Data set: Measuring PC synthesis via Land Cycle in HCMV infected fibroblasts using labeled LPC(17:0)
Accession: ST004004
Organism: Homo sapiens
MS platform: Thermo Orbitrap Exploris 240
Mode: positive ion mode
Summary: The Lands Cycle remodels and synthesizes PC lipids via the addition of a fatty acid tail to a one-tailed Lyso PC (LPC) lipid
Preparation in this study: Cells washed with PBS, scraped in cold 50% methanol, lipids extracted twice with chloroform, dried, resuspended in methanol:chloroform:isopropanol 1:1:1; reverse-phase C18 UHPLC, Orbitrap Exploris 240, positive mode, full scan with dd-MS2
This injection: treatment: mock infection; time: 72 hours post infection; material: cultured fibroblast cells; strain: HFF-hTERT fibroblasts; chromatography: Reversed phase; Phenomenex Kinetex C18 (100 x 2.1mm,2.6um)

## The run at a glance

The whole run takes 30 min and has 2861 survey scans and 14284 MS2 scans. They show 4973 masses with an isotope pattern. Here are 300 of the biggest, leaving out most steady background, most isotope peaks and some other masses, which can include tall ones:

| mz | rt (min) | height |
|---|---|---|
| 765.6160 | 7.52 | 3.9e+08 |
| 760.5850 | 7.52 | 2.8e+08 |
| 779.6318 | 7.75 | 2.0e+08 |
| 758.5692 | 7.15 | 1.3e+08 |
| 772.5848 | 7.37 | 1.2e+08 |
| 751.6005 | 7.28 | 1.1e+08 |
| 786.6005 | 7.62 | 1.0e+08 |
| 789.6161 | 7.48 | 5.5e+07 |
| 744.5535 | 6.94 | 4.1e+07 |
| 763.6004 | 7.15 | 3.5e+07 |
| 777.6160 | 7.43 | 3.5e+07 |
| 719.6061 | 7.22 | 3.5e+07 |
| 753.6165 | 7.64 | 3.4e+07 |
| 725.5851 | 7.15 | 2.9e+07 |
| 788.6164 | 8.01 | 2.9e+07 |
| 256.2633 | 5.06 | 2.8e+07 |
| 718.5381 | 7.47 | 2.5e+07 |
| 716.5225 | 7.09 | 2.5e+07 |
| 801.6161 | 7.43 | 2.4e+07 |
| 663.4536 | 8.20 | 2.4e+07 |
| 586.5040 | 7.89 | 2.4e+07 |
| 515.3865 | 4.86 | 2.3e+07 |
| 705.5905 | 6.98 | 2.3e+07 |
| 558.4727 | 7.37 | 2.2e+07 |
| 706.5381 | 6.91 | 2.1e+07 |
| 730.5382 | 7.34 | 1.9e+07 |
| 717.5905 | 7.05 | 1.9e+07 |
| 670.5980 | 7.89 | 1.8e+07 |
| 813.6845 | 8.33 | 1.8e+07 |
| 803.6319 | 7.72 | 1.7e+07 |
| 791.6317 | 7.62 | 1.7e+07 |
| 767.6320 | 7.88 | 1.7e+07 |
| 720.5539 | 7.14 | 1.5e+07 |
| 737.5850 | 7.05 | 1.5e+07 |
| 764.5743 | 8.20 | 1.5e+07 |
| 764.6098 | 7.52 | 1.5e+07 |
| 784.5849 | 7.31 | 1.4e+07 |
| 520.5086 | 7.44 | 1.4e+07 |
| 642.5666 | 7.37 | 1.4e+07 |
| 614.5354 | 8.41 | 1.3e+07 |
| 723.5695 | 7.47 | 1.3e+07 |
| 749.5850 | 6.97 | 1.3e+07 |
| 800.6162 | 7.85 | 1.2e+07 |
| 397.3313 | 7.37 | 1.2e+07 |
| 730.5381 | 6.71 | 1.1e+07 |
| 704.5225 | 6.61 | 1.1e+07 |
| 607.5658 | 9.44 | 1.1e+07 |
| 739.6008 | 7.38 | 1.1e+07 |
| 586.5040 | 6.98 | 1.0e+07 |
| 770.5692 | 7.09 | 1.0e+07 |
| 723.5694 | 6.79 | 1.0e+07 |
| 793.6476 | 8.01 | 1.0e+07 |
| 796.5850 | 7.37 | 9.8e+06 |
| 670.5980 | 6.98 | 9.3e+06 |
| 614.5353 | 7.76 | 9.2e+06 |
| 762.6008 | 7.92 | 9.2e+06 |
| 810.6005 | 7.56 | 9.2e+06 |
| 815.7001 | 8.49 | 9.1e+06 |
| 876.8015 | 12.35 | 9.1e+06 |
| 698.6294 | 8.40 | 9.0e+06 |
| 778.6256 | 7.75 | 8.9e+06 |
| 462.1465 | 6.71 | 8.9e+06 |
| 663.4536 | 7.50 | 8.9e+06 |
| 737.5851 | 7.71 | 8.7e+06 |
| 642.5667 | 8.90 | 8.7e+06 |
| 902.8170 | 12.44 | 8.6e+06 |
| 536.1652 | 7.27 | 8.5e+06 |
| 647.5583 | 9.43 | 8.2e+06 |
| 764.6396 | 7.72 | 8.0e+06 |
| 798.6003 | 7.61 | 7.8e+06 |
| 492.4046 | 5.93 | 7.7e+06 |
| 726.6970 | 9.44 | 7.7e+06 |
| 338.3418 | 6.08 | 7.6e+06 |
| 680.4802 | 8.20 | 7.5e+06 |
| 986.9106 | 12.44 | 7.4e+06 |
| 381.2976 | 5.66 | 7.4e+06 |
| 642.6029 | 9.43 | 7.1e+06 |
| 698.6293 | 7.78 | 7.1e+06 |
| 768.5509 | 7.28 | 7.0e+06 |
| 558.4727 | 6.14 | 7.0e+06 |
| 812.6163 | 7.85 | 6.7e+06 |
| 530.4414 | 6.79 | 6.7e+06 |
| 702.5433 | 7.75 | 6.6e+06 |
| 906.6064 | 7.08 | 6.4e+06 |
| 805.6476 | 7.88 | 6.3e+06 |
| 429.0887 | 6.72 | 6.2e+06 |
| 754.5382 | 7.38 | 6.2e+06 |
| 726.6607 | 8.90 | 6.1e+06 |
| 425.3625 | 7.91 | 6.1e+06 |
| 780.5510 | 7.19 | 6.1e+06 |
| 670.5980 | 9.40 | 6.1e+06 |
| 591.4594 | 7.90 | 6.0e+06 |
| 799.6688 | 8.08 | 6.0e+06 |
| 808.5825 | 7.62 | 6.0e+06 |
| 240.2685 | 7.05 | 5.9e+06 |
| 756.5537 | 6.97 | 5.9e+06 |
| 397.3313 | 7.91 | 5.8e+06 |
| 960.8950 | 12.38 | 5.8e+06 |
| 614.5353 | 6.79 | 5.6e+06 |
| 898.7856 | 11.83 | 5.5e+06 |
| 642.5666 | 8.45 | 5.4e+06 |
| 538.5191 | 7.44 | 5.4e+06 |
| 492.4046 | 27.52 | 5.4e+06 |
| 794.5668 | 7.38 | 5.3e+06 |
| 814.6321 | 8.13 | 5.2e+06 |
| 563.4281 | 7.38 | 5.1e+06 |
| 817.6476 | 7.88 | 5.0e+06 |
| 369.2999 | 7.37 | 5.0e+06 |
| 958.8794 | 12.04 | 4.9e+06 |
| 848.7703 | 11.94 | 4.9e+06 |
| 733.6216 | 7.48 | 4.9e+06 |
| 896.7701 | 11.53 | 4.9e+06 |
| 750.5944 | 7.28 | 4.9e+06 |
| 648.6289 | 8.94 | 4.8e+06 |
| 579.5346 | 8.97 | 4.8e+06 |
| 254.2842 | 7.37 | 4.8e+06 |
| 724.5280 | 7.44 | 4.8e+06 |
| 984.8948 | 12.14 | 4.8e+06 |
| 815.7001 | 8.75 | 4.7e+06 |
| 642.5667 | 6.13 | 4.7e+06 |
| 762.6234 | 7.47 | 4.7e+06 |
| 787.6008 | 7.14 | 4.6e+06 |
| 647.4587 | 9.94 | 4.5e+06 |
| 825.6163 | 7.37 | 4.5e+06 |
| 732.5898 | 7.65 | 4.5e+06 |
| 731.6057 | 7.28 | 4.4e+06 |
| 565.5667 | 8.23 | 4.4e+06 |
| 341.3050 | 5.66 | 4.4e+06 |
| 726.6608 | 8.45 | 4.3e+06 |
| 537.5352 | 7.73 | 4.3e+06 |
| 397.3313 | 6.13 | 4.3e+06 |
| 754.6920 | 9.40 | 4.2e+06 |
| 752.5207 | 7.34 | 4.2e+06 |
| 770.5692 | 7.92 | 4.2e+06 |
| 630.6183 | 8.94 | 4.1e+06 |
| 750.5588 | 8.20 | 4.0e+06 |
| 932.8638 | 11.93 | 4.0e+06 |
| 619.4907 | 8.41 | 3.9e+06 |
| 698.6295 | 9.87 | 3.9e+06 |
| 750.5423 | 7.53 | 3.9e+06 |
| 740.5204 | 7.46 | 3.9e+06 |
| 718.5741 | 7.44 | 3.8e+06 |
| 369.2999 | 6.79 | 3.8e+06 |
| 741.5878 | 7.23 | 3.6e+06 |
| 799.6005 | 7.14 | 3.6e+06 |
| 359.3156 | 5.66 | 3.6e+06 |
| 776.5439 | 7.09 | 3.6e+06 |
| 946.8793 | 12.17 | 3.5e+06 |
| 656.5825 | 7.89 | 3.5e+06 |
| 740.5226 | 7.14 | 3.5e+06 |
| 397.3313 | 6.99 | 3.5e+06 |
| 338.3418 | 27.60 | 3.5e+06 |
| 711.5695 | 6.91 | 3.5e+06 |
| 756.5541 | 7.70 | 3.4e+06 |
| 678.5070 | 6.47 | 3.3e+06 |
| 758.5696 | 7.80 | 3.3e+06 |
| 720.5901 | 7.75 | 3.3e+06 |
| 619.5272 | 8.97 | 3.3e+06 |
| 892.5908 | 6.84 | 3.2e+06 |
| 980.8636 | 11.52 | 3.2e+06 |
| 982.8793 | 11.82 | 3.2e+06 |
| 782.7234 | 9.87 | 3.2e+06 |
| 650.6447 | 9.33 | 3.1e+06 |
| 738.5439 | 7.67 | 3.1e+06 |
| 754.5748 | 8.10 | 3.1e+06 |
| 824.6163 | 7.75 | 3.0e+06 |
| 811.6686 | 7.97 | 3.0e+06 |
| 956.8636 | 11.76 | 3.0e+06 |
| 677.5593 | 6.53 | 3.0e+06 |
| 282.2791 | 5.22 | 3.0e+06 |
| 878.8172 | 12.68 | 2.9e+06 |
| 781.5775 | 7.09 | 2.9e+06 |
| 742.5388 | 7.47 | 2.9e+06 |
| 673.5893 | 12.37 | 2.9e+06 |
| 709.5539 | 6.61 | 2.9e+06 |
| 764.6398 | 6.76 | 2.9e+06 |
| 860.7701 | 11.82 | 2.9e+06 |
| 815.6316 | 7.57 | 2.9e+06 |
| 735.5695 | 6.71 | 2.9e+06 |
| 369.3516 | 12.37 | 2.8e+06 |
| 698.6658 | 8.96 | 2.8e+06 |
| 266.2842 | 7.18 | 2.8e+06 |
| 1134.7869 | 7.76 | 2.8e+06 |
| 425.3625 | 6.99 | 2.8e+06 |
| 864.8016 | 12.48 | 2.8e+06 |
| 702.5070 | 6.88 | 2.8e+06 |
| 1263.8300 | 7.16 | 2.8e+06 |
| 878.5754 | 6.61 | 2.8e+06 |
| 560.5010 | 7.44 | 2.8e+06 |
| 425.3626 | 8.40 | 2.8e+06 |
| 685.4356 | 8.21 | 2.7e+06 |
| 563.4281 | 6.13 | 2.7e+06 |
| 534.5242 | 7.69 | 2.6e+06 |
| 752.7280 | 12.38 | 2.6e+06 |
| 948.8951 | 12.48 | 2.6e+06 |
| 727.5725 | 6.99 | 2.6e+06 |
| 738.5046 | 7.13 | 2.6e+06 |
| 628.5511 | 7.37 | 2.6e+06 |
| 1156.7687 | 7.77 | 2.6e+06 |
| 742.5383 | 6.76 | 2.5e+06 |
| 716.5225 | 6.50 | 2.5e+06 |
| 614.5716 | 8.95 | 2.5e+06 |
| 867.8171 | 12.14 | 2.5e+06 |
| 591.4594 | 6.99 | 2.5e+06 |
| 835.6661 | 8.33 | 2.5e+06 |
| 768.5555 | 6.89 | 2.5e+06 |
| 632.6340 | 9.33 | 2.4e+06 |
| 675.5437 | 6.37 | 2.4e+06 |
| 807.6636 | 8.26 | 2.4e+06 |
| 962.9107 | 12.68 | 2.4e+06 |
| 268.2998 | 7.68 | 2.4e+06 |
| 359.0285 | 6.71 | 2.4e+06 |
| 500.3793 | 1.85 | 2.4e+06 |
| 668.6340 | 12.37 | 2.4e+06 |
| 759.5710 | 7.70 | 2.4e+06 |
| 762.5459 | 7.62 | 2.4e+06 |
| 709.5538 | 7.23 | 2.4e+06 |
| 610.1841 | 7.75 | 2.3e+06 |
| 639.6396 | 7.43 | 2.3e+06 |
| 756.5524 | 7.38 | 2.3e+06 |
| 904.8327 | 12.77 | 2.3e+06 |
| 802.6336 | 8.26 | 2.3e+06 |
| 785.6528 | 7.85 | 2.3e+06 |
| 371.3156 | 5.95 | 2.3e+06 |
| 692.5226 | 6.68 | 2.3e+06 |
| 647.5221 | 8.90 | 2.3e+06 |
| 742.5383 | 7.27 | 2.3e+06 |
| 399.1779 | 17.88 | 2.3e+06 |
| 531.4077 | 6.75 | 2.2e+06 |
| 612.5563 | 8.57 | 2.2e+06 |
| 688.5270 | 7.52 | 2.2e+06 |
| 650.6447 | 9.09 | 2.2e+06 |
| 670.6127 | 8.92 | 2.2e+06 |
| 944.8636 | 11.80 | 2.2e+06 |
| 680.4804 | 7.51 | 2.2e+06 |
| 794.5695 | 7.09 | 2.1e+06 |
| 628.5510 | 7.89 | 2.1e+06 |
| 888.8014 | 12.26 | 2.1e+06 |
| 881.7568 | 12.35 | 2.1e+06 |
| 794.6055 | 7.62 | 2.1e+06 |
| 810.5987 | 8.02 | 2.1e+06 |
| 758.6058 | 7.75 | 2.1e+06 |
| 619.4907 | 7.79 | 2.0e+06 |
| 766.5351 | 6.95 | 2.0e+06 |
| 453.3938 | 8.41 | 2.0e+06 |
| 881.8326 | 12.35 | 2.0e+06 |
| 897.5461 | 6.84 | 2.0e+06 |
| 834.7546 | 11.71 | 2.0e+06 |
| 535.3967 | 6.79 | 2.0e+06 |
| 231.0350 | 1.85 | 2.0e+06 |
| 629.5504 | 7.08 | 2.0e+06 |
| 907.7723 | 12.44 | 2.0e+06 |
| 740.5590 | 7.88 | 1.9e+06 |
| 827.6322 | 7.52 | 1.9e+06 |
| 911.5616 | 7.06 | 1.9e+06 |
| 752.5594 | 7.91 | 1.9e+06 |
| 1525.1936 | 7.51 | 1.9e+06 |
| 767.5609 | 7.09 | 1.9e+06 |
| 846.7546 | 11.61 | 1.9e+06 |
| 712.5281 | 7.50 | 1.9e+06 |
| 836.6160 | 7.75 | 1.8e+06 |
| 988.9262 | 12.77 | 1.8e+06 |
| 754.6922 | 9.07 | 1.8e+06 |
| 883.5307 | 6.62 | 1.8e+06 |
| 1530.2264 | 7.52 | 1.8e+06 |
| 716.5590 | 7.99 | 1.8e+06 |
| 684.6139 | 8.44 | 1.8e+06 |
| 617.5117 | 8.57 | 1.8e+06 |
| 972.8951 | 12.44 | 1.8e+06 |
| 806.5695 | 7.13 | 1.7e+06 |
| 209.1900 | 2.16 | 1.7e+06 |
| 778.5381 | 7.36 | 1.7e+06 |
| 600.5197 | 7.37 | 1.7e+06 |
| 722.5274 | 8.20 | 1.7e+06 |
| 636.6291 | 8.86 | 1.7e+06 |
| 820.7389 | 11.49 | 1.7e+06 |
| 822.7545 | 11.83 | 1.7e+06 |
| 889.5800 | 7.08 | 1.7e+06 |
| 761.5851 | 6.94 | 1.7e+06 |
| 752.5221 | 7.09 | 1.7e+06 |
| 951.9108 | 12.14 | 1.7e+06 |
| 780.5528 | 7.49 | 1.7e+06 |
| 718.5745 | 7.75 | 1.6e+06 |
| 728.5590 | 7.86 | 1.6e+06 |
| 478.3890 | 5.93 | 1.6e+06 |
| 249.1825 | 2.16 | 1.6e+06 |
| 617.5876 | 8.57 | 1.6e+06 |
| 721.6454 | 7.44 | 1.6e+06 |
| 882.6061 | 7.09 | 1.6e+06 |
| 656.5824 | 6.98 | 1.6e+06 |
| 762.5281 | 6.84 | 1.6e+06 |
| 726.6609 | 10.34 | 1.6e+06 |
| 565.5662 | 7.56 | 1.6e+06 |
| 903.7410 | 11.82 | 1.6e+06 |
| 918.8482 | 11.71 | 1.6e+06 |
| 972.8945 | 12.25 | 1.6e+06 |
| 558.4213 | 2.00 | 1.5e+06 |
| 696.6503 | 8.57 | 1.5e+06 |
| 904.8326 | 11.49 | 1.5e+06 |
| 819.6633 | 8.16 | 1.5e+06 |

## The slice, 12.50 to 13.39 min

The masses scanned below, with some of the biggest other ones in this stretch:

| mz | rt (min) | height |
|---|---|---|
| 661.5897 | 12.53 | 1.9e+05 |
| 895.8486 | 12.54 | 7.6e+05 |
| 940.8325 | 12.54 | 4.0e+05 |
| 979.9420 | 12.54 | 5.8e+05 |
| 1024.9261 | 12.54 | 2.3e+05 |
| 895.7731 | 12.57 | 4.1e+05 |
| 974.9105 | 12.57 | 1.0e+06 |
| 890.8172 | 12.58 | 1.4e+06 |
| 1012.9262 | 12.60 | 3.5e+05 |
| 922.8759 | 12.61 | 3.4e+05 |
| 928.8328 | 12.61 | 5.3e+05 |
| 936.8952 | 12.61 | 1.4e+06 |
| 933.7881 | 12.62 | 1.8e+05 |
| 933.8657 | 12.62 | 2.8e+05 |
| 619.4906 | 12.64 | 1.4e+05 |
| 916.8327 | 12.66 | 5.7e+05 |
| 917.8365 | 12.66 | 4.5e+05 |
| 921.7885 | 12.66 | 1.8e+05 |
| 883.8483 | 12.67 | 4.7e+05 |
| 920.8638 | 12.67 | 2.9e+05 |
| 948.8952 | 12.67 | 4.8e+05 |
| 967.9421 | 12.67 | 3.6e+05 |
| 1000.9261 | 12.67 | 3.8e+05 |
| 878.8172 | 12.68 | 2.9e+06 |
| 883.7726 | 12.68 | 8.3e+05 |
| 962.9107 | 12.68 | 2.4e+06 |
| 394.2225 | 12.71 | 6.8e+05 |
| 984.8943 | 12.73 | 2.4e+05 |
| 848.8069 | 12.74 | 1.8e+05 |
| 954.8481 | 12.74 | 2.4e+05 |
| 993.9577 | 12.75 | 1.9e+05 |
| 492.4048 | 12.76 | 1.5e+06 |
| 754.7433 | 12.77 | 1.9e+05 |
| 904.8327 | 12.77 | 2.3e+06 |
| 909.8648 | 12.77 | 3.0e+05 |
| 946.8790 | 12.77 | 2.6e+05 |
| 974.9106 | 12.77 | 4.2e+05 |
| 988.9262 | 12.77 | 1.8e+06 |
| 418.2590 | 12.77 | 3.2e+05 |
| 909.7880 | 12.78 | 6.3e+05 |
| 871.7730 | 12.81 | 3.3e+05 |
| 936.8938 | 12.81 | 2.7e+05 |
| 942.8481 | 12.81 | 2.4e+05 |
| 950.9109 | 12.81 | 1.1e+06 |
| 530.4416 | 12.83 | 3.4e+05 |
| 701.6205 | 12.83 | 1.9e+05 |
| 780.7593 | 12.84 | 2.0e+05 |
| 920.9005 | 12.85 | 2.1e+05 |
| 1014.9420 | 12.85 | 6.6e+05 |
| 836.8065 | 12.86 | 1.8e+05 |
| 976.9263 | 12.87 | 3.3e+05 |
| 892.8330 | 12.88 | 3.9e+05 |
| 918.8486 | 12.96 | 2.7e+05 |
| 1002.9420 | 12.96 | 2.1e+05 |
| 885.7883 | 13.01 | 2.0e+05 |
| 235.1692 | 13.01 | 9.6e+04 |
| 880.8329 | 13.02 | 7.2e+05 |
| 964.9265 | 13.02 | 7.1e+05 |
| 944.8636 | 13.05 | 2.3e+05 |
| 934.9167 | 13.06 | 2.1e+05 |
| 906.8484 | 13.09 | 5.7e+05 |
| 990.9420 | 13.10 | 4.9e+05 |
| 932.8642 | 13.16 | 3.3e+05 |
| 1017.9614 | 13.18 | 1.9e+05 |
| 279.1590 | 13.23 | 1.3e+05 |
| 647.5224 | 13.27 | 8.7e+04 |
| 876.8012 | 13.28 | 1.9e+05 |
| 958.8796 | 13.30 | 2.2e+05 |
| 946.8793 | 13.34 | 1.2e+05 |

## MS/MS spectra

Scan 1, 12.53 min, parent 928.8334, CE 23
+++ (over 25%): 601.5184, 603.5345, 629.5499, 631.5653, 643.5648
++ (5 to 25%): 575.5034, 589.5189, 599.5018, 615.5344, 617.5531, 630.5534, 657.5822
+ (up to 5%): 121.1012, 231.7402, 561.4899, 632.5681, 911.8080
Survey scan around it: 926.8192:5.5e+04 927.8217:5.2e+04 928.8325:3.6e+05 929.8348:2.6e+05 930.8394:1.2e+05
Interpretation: triacylglycerol; TG 56:4; C59H106O6; [M+NH4]+. Only the total of carbons and double bonds is known.
Fragment ions: m/z 911.8080 C59H107O6+ | m/z 657.5822 C43H77O4+ | m/z 643.5648 C42H75O4+ | m/z 631.5653 C41H75O4+ | m/z 629.5499 C41H73O4+ | m/z 615.5344 C40H71O4+ | m/z 603.5345 C39H71O4+ | m/z 601.5184 C39H69O4+ | m/z 599.5018 C39H67O4+ | m/z 589.5189 C38H69O4+ | m/z 575.5034 C37H67O4+ | m/z 121.1012 C9H13+

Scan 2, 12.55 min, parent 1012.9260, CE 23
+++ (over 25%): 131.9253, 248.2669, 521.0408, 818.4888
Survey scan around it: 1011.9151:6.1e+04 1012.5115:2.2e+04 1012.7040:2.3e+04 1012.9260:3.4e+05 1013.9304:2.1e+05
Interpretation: Best ion formula, uncertain: C65H122NO6+. Much of the strong signal is not assigned to this ion.

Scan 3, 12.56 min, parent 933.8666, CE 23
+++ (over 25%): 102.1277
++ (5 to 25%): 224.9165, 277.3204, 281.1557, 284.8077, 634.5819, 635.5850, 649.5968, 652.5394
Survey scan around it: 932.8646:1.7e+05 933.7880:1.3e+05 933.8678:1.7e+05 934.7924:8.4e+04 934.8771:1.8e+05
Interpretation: Best ion formula, uncertain: C59H114NO6+. The selected precursor is its M+1 isotope peak. Confidence 0.90.

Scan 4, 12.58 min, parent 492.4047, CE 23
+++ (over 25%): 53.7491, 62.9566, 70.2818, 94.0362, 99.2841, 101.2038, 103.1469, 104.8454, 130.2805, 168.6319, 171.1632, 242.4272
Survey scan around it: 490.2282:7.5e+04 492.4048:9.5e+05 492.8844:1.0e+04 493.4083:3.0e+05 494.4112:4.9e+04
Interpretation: Best ion formula, uncertain: C30H54NO4+. This scan alone may not settle the call. Much of the strong signal is not assigned to this ion.

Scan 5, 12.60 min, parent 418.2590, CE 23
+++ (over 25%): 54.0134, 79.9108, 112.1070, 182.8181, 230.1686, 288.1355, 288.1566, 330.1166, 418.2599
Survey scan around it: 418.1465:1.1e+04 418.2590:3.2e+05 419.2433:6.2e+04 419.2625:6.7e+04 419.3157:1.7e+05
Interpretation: Best ion formula, uncertain: C24H36NO5+. This scan alone may not settle the call.

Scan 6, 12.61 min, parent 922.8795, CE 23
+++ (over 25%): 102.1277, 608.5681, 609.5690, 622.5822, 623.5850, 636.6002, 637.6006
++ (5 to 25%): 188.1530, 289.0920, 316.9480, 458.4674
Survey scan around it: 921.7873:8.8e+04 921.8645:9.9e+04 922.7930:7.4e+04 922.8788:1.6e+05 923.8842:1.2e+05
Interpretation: Best ion formula, uncertain: C58H116NO6+. Confidence 0.78.

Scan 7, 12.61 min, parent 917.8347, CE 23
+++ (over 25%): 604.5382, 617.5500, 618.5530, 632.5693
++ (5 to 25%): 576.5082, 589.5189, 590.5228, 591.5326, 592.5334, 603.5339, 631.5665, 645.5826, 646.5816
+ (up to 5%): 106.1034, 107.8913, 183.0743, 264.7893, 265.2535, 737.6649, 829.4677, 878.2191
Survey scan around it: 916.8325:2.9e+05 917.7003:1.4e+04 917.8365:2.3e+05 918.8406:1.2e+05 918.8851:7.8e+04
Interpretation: Ion formula C58H110NO6+; adduct and structure open. The selected precursor is its M+1 isotope peak.

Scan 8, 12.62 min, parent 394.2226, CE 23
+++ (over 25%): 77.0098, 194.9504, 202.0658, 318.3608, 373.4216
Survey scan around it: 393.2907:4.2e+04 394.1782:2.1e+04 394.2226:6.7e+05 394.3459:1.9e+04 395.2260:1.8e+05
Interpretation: Best ion formula, uncertain: C21H32NO6+. This scan alone may not settle the call.

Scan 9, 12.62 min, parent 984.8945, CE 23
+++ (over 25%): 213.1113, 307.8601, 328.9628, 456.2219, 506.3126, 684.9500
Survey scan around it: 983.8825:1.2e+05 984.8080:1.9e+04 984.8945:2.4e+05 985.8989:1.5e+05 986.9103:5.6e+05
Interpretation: Best ion formula, uncertain: C63H118NO6+. This scan alone may not settle the call.

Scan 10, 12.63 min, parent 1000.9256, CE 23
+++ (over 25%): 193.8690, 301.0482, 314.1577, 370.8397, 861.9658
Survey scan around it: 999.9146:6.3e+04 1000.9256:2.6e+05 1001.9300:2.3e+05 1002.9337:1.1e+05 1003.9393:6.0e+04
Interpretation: Best ion formula, uncertain: C64H122NO6+. This scan alone may not settle the call. Much of the strong signal is not assigned to this ion.

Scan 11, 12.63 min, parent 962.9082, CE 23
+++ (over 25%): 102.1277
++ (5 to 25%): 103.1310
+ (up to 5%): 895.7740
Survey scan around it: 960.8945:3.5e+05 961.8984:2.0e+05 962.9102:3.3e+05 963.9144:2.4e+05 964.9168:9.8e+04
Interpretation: Best ion formula, uncertain: C61H120NO6+. Confidence 0.81. Likely class: Glycerolipids. This scan alone may not settle the call.

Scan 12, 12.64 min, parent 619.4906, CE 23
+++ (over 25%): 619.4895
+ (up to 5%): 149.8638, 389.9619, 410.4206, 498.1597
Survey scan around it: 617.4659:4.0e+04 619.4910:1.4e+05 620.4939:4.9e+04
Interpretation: Ion formula C36H68NaO6+; adduct and structure open. Another ion of the same compound would help confirm this.

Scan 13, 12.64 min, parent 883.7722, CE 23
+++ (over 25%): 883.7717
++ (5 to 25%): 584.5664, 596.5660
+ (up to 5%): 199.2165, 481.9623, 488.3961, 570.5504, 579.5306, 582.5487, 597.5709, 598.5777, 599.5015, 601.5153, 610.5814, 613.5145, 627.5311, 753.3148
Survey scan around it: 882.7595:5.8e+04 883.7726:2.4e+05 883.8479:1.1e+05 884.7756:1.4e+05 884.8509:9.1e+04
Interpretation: Best ion formula, uncertain: C55H104NaO6+.

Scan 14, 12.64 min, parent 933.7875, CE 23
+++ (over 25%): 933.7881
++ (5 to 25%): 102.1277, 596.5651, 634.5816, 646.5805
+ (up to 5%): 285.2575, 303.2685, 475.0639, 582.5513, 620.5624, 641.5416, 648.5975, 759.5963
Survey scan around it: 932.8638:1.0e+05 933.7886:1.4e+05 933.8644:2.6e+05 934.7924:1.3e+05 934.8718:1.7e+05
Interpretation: Elutes with scan 1, and the two masses fit one molecule, C59H106O6, as [M+NH4]+ there and [M+Na]+ here. So this ion is probably C59H106NaO6+.

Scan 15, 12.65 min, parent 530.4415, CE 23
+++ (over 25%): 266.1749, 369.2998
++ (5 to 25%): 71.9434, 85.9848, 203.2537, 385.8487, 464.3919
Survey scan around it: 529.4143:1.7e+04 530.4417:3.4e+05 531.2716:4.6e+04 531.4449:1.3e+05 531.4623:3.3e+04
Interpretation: Best ion formula, uncertain: C30H60NO6+. Confidence 0.63.
Fragment ions: m/z 369.2998 C22H41O4+ | m/z 266.1749 C15H24NO3+

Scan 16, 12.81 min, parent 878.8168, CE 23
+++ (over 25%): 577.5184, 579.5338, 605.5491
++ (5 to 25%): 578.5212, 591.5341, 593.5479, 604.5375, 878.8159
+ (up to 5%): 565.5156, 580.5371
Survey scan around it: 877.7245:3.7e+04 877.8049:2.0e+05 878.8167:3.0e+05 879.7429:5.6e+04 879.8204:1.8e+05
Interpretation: Level 3: TG 52:1 | C55H104O6 | [M+NH4]+.
Fragment ions: m/z 878.8159 C55H108NO6+ precursor | m/z 605.5491 C39H73O4+ | m/z 591.5341 C38H71O4+ | m/z 579.5338 C37H71O4+ | m/z 577.5184 C37H69O4+

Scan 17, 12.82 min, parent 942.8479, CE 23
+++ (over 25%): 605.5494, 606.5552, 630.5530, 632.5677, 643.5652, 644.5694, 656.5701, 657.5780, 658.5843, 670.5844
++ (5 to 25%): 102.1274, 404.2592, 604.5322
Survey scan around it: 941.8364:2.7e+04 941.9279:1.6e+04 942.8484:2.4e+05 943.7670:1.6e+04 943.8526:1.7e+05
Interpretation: Ion formula C60H112NO6+; adduct and structure open.

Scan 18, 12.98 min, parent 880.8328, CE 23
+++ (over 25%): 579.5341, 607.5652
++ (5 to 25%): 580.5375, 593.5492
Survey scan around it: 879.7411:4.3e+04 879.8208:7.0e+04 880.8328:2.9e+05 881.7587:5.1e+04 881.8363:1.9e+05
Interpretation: Lipid: TG 52:0 (C55H106O6, [M+NH4]+).
Fragment ions: m/z 607.5652 C39H75O4+ | m/z 593.5492 C38H73O4+ | m/z 579.5341 C37H71O4+

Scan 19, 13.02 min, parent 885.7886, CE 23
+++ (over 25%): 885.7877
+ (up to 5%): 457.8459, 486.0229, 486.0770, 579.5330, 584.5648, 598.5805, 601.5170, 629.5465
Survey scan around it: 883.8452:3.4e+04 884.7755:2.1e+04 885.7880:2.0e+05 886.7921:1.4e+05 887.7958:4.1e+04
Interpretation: Elutes with scan 18, and together they fit one molecule, C55H106O6, as [M+NH4]+ there and [M+Na]+ here. So this ion is probably C55H106NaO6+.
Fragment ions: m/z 885.7877 C55H106NaO6+ precursor | m/z 629.5465 C39H74NaO4+ | m/z 601.5170 C37H70NaO4+

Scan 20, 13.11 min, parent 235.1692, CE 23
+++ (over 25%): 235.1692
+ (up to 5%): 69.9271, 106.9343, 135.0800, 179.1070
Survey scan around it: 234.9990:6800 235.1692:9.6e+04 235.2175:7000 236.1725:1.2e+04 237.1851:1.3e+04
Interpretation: Ion formula C15H23O2+; adduct and structure open. Confidence 0.99.
Fragment ions: m/z 235.1692 C15H23O2+ precursor | m/z 179.1070 C11H15O2+ | m/z 135.0800 C9H11O+

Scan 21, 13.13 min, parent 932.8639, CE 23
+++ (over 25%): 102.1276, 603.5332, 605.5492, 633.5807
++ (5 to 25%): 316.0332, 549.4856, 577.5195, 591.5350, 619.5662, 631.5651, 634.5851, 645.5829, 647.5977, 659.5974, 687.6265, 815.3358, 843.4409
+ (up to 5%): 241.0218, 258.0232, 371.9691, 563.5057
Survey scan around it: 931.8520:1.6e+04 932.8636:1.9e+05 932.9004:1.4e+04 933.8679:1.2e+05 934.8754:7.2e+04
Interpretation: Ion formula C59H114NO6+; adduct and structure open. Confidence 1.00. Likely class: Glycerolipids.
Fragment ions: m/z 687.6265 C45H83O4+ | m/z 659.5974 C43H79O4+ | m/z 647.5977 C42H79O4+ | m/z 645.5829 C42H77O4+ | m/z 633.5807 C41H77O4+ | m/z 631.5651 C41H75O4+ | m/z 619.5662 C40H75O4+ | m/z 605.5492 C39H73O4+ | m/z 603.5332 C39H71O4+ | m/z 591.5350 C38H71O4+ | m/z 577.5195 C37H69O4+

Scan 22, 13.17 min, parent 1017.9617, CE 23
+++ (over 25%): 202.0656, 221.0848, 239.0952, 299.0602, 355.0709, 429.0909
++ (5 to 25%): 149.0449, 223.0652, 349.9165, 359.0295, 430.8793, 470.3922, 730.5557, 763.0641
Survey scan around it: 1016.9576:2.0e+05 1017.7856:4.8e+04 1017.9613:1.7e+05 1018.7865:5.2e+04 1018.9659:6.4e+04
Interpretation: Likely siloxane background ion. Confidence 0.95.

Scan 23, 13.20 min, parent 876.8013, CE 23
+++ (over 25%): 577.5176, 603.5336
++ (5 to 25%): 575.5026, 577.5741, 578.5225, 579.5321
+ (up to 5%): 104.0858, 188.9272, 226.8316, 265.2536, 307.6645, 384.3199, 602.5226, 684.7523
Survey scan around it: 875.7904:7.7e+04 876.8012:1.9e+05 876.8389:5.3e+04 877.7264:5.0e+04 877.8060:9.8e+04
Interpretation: Lipid: TG 52:2 (C55H102O6, [M+NH4]+).
Fragment ions: m/z 603.5336 C39H71O4+ | m/z 577.5176 C37H69O4+ | m/z 575.5026 C37H67O4+

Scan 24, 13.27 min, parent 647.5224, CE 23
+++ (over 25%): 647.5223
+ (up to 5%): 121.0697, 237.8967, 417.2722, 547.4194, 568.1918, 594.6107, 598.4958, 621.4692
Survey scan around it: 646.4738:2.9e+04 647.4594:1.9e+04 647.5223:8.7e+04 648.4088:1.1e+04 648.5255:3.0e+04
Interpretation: Ion formula C38H72NaO6+; adduct and structure open. Another ion of the same compound would help confirm this.

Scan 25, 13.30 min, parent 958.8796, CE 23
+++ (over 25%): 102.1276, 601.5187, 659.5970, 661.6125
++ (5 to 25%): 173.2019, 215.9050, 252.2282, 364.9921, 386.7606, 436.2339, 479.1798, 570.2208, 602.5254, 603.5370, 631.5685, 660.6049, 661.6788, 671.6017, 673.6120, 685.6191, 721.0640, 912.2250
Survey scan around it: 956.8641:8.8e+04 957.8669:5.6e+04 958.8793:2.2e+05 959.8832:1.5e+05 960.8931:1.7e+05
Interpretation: Ion formula C61H116NO6+; adduct and structure open. Confidence 1.00. Likely class: Glycerolipids.
Fragment ions: m/z 673.6120 C44H81O4+ | m/z 661.6125 C43H81O4+ | m/z 660.6049 C43H80O4+• | m/z 659.5970 C43H79O4+ | m/z 602.5254 C39H70O4+• | m/z 601.5187 C39H69O4+

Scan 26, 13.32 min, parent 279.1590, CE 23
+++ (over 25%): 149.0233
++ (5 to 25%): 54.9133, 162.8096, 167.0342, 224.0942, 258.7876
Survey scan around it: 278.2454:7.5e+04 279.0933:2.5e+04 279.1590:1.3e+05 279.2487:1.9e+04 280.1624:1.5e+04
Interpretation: Ion C16H23O4+, likely [M+H]+ of C16H22O4; structure open. Confidence 0.95.
Fragment ions: m/z 167.0342 C8H7O4+ | m/z 149.0233 C8H5O3+
Candidates for C16H22O4 [M+H]+, with the chance of each: Dibutyl phthalate, CCCCOC(=O)c1ccccc1C(=O)OCCCC (0.18) | Octyl hydrogen phthalate, CCCCCCCCOC(=O)c1ccccc1C(=O)O (0.05) | Diisobutyl phthalate, CC(C)COC(=O)c1ccccc1C(=O)OCC(C)C (0.05) | not listed (0.72)

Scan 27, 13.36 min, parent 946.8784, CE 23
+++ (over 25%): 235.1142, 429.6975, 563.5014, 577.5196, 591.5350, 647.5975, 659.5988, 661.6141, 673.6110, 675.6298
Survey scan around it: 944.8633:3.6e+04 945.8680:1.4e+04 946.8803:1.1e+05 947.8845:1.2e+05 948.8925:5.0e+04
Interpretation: Level 3: TG 57:2 | C60H112O6 | [M+NH4]+. Only the total of carbons and double bonds is known.
Fragment ions: m/z 675.6298 C44H83O4+ | m/z 673.6110 C44H81O4+ | m/z 661.6141 C43H81O4+ | m/z 659.5988 C43H79O4+ | m/z 647.5975 C42H79O4+ | m/z 591.5350 C38H71O4+ | m/z 577.5196 C37H69O4+

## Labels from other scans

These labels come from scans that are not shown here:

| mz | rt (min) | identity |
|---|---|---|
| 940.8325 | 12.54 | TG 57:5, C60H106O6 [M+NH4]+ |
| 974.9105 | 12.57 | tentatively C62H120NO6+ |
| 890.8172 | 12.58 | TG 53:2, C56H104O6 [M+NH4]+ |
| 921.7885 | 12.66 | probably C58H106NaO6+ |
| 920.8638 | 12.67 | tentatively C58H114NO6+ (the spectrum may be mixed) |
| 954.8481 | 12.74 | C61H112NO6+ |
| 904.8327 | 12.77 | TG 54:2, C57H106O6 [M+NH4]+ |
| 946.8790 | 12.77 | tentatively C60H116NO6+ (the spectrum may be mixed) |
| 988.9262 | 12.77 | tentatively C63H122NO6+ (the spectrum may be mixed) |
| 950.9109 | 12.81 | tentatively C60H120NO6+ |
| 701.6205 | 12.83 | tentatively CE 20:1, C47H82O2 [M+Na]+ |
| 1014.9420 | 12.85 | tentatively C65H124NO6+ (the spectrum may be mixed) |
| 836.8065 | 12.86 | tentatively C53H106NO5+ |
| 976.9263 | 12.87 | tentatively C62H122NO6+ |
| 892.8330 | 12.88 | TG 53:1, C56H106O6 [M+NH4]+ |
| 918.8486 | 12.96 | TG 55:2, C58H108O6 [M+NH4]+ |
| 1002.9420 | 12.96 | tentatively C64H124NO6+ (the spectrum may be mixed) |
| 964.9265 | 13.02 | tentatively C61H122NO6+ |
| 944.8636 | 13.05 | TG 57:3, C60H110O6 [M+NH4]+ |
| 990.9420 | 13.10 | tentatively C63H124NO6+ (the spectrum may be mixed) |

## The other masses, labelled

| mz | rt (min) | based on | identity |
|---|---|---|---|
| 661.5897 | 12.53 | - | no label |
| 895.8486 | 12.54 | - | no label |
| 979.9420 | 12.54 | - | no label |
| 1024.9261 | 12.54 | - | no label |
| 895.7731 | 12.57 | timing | probably [M+Na]+ of the molecule that gives 890.8172 (TG 53:2) |
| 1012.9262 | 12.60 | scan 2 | tentatively C65H122NO6+ (the spectrum may be mixed) |
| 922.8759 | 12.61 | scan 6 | tentatively C58H116NO6+ |
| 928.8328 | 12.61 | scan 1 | TG 56:4, C59H106O6 [M+NH4]+ |
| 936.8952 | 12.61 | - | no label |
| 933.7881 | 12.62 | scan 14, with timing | probably [M+Na]+ of the molecule that gives 928.8328 (TG 56:4) |
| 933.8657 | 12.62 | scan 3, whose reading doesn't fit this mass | no label |
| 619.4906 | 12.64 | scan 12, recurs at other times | probably C36H68NaO6+ (perhaps background, or a peak's tail) |
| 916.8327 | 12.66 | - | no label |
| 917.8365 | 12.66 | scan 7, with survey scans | probably an isotope peak of 916.8327 |
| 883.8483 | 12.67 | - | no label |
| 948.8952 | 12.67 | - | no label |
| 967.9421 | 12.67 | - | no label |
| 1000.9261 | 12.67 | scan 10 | tentatively C64H122NO6+ (the spectrum may be mixed) |
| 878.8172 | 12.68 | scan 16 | TG 52:1, C55H104O6 [M+NH4]+ |
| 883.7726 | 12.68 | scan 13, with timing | probably [M+Na]+ of the molecule that gives 878.8172 (TG 52:1) |
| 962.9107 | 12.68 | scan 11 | tentatively C61H120NO6+ |
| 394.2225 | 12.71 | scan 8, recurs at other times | tentatively C21H32NO6+ (perhaps background, or a peak's tail) |
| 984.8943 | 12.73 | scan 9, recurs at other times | tentatively C63H118NO6+ (perhaps background, or a peak's tail) |
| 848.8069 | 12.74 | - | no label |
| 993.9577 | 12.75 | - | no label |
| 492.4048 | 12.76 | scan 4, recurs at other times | tentatively C30H54NO4+ (the spectrum may be mixed) (perhaps background, or a peak's tail) |
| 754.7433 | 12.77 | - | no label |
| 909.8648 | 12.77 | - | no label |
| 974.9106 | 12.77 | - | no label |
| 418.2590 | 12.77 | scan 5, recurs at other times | tentatively C24H36NO5+ (perhaps background, or a peak's tail) |
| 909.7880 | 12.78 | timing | probably [M+Na]+ of the molecule that gives 904.8327 (TG 54:2) |
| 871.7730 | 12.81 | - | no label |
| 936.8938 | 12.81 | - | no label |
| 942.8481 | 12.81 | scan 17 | probably C60H112NO6+ |
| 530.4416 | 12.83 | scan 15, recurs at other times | tentatively C30H60NO6+ (perhaps background, or a peak's tail) |
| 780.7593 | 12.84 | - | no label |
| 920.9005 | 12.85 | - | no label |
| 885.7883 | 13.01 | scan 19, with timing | probably [M+Na]+ of the molecule that gives 880.8329 (TG 52:0) |
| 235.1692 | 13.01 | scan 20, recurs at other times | C15H23O2+ (perhaps background, or a peak's tail) |
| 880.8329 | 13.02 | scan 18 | TG 52:0, C55H106O6 [M+NH4]+ |
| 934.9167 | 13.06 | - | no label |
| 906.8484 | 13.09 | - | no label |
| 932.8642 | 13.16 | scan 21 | C59H114NO6+ |
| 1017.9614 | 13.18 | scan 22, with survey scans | probably an isotope peak of 1016.9577 |
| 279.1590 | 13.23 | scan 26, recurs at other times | probably C16H22O4 [M+H]+ (perhaps background, or a peak's tail) |
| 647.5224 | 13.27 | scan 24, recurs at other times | probably C38H72NaO6+ (perhaps background, or a peak's tail) |
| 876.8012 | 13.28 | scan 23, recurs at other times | TG 52:2, C55H102O6 [M+NH4]+ (perhaps background, or a peak's tail) |
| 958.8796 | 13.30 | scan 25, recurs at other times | C61H116NO6+ (perhaps background, or a peak's tail) |
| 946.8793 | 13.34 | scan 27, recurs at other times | TG 57:2, C60H112O6 [M+NH4]+ (perhaps background, or a peak's tail) |

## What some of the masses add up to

- At 12.58 min, 2 masses probably come from one molecule, TG 53:2 (C56H104O6): 890.8172 [M+NH4]+ and 895.7731 [M+Na]+.
- At 12.61 min, 2 masses probably come from one molecule, TG 56:4 (C59H106O6): 928.8328 [M+NH4]+ and 933.7881 [M+Na]+.
- At 12.68 min, 2 masses probably come from one molecule, TG 52:1 (C55H104O6): 878.8172 [M+NH4]+ and 883.7726 [M+Na]+.
- At 12.77 min, 2 masses probably come from one molecule, TG 54:2 (C57H106O6): 904.8327 [M+NH4]+ and 909.7880 [M+Na]+.
- At 13.02 min, 2 masses probably come from one molecule, TG 52:0 (C55H106O6): 880.8329 [M+NH4]+ and 885.7883 [M+Na]+.